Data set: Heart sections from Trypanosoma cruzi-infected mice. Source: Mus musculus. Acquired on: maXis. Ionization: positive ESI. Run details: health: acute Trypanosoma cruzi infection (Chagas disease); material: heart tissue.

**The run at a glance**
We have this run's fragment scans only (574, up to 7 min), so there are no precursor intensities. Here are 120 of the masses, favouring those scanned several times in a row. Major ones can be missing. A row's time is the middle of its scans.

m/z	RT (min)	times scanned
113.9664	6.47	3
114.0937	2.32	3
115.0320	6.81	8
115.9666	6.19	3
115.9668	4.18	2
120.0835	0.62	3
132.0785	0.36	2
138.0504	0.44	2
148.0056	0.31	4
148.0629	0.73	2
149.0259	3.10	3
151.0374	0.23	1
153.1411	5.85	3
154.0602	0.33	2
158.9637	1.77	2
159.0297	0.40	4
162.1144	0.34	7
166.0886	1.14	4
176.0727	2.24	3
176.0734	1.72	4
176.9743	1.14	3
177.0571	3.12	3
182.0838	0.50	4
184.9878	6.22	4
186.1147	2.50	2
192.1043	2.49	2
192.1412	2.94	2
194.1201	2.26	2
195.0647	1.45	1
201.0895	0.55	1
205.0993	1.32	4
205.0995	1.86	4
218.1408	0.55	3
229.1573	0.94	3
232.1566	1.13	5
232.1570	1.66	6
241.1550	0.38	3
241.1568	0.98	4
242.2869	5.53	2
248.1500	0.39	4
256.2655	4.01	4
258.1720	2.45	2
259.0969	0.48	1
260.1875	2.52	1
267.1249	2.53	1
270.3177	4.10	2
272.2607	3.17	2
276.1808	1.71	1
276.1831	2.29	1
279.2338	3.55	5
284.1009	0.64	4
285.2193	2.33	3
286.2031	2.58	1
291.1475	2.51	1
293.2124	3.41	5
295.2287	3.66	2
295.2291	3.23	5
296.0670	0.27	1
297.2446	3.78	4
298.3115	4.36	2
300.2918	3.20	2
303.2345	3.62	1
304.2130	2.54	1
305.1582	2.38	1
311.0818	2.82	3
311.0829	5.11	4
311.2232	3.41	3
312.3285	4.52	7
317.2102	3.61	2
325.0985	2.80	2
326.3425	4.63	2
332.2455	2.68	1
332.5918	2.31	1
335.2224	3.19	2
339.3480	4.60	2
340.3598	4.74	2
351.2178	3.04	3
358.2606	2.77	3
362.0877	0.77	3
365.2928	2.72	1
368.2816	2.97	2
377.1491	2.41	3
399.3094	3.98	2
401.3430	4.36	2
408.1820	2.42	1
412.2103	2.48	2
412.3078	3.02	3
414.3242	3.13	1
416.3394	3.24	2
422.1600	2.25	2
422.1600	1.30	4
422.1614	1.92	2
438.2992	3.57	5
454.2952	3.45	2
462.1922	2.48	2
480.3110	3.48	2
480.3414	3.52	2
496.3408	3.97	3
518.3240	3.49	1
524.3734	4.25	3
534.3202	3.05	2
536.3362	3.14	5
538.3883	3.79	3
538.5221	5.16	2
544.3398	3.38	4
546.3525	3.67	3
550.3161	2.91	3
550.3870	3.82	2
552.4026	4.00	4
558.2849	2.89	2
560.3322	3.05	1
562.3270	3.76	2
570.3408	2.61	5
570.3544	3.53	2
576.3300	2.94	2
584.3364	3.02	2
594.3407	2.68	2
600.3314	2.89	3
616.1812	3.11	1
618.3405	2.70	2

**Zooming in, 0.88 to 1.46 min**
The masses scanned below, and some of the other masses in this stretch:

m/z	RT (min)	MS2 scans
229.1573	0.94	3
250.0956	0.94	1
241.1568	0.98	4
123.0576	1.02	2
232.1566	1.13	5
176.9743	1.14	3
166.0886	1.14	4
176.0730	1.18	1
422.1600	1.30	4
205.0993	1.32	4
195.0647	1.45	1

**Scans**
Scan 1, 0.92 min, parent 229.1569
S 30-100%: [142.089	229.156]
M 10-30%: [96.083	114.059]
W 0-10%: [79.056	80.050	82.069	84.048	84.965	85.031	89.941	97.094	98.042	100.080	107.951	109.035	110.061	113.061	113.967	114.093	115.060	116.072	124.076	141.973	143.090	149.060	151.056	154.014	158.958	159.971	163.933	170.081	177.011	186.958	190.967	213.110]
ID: Ion formula probably C11H21N2O3+. This scan alone may not settle the call. Much of the strong signal is not assigned to this ion.

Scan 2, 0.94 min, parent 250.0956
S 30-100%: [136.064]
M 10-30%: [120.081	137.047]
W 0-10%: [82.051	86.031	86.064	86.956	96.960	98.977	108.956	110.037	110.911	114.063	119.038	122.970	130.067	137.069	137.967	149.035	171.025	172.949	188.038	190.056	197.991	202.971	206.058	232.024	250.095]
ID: Ion formula C10H12N5O3+; adduct and structure open. This scan alone may not settle the call. (p = 0.93).
Peak formulas, by exact mass:
m/z 120.081 C8H10N+
m/z 137.047 C5H5N4O+
m/z 149.035 C7H5N2O2+
m/z 206.058 C9H8N3O3+ (CH4N2 lost)
m/z 250.095 C10H12N5O3+ (precursor)
Candidates, with the chance of each:
0.21 Adenosine, Nc1ncnc2c1ncn2C1OC(CO)C(O)C1O as [M+H-H2O]+
0.03 3-(6-aminopurin-9-yl)-2-oxabicyclo[3.1.0]hexane-4,6-diol, Nc1ncnc2c1ncn2C1OC2C(O)C2C1O as [M+H]+
0.76 not listed

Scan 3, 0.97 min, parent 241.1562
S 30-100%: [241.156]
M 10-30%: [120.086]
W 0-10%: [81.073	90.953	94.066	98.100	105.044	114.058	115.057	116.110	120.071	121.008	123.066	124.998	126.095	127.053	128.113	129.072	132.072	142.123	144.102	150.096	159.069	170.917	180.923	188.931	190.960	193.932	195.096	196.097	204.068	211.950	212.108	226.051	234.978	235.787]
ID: Ion formula probably C12H21N2O3+. This scan alone may not settle the call.

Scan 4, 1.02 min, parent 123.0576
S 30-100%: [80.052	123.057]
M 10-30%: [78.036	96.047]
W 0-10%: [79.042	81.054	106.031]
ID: Losses from the precursor: HCN to 96.047, HNCO to 80.052, CH3NO to 78.036.

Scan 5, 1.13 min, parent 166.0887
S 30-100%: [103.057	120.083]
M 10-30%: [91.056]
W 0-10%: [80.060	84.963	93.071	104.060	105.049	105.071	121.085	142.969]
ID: Formula candidates: C6H16NO2S+ 0.09. Losses from the precursor: CH2O2 to 120.083, C2H5NO2 to 91.056. Low-mass fragments fit 93.071 C7H9+.

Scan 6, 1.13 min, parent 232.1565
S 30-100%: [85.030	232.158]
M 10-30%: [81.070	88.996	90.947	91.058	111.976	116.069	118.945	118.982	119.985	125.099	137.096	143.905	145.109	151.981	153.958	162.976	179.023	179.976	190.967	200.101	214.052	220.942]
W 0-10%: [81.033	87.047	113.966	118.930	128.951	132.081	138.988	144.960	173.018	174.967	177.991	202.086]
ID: Ion formula C11H22NO4+; adduct and structure open. This scan alone may not settle the call. Much of the strong signal is not assigned to this ion.

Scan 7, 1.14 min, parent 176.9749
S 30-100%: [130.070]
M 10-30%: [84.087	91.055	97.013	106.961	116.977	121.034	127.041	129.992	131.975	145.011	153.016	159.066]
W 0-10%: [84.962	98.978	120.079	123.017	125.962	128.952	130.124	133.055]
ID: No confident match or formula.

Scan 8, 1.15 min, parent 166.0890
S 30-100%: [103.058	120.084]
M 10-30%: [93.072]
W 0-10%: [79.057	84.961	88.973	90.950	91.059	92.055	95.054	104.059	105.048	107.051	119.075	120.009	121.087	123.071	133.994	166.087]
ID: Formula candidates: C6H16NO2S+ 0.45. Losses from the precursor: CH2O2 to 120.084.

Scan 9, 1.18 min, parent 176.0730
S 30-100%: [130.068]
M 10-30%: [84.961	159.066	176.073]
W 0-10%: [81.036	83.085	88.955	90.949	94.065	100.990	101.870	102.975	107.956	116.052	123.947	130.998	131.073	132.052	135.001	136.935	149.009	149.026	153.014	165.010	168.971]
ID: Formula candidates: C7H14NO2S+ 0.17. Losses from the precursor: CH2O2 to 130.068. Low-mass fragments fit 83.085 C6H11+.

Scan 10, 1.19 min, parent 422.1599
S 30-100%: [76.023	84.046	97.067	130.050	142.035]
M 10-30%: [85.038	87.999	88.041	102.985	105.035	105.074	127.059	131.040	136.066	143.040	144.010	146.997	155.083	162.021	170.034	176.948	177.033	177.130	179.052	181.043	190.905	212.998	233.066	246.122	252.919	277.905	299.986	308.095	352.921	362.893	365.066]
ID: Likely formula C16H27N3O8S ([M+H]+, ion C16H28N3O8S+). (p = 0.76). Likely class: Carboxylic acids and derivatives.
Peak formulas, by exact mass:
m/z 76.023 C2H6NS+
m/z 84.046 C4H6NO+
m/z 88.041 C3H6NO2+
m/z 102.985 C3H3O2S+
m/z 105.074 C5H13S+
m/z 130.050 C5H8NO3+
m/z 142.035 C2H8NO6+
m/z 144.010 C5H6NO2S+
m/z 162.021 C5H8NO3S+
m/z 176.948 C4HO6S+
m/z 177.130 C9H21OS+
m/z 181.043 C8H9N2OS+
m/z 212.998 C7H5N2O4S+
m/z 233.066 C9H13O7+
m/z 246.122 C13H16N3O2+
Candidates for C16H27N3O8S [M+H]+, with the chance of each:
0.12 CCC(O)C(CC=O)SCC(NC(=O)CCC(N)C(=O)O)C(=O)NCC(=O)O (in silico)
0.88 not listed

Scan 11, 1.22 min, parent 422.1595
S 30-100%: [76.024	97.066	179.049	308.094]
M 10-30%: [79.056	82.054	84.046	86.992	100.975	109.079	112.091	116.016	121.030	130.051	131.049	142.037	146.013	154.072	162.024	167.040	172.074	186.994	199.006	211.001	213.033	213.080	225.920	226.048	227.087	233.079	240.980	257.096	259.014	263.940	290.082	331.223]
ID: Ion formula probably C16H28N3O8S+. (p = 0.56).
Peak formulas, by exact mass:
m/z 84.046 C4H6NO+
m/z 97.066 C6H9O+
m/z 116.016 C4H6NOS+
m/z 130.051 C5H8NO3+
m/z 131.049 C9H7O+
m/z 154.072 C4H12NO5+
m/z 172.074 C11H10NO+
m/z 199.006 C8H7O4S+
m/z 213.080 C7H17O5S+

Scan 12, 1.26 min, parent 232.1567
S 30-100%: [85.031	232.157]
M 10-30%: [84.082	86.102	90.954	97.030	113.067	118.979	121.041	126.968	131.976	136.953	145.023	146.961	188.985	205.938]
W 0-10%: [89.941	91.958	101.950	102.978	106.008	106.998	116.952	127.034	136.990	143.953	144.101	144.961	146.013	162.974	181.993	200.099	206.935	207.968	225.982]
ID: Ion formula C11H22NO4+; adduct and structure open. This scan alone may not settle the call. Much of the strong signal is not assigned to this ion.

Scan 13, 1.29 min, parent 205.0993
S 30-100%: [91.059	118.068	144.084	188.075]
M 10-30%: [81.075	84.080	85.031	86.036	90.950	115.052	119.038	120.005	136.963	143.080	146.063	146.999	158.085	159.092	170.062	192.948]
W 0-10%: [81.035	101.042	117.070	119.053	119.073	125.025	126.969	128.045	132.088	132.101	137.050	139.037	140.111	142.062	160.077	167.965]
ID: Ion formula probably C11H13N2O2+. Much of the strong signal is not assigned to this ion.

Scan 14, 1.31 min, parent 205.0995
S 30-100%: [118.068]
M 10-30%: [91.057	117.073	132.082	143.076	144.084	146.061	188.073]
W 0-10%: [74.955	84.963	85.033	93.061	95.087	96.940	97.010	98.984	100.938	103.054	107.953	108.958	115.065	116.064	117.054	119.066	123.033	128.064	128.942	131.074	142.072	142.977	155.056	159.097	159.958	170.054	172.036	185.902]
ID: Ion formula C11H13N2O2+; adduct and structure open. This scan alone may not settle the call. Much of the strong signal is not assigned to this ion.

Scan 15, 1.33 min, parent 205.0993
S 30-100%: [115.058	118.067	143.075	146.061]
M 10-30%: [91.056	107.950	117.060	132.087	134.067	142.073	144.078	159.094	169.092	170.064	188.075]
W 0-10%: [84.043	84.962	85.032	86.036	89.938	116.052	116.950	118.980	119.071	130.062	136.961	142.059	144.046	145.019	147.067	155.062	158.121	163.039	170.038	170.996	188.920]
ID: Ion formula C11H13N2O2+; adduct and structure open. This scan alone may not settle the call. Much of the strong signal is not assigned to this ion.

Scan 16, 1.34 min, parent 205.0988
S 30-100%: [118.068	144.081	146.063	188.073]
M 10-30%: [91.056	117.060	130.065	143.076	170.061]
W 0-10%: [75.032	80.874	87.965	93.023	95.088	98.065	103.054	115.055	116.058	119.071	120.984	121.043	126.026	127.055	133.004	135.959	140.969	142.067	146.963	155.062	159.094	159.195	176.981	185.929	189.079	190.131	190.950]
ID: Likely formula C11H12N2O2 ([M+H]+, ion C11H13N2O2+). Much of the strong signal is not assigned to this ion.

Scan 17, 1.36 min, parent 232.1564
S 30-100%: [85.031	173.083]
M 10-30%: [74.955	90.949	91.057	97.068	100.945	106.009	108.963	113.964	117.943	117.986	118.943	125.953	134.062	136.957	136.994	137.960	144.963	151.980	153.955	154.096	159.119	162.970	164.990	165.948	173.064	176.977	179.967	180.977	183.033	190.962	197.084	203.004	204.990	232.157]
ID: Ion formula C11H22NO4+; adduct and structure open. This scan alone may not settle the call. Much of the strong signal is not assigned to this ion.

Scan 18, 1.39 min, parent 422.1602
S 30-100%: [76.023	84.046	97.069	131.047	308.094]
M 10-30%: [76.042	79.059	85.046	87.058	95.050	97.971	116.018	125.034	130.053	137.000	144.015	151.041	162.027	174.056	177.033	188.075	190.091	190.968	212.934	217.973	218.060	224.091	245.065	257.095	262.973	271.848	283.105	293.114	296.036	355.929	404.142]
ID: Likely formula C16H27N3O8S ([M+H]+, ion C16H28N3O8S+). (p = 0.76). Likely class: Carboxylic acids and derivatives.
Peak formulas, by exact mass:
m/z 84.046 C4H6NO+
m/z 95.050 C6H7O+
m/z 97.971 C3NOS+
m/z 125.034 C5H5N2O2+
m/z 174.056 C10H8NO2+
m/z 188.075 C8H14NO2S+
m/z 190.091 C8H16NO2S+
m/z 224.091 C11H14NO4+
m/z 257.095 C11H17N2O3S+
m/z 293.114 C14H17N2O5+
Candidates for C16H27N3O8S [M+H]+, with the chance of each:
0.12 CCC(O)C(CC=O)SCC(NC(=O)CCC(N)C(=O)O)C(=O)NCC(=O)O (in silico)
0.88 not listed

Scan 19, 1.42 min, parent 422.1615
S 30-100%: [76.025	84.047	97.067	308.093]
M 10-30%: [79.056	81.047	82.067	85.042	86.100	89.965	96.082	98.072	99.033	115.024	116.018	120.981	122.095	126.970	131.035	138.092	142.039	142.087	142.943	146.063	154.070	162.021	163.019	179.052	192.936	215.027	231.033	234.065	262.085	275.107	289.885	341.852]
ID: Ion formula probably C16H28N3O8S+. This scan alone may not settle the call.

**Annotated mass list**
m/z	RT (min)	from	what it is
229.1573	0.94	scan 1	tentatively C11H21N2O3+ (the spectrum may be mixed)
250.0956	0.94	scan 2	probably C10H12N5O3+
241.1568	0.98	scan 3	tentatively C12H21N2O3+
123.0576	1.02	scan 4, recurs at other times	unknown (perhaps background, or a peak's tail)
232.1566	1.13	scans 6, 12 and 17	probably C11H22NO4+ (the spectrum may be mixed)
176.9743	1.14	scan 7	unknown
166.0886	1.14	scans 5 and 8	unknown
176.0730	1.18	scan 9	unknown
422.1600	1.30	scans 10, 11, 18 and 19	probably C16H27N3O8S [M+H]+
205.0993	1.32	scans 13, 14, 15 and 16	probably C11H12N2O2 [M+H]+ (the spectrum may be mixed)
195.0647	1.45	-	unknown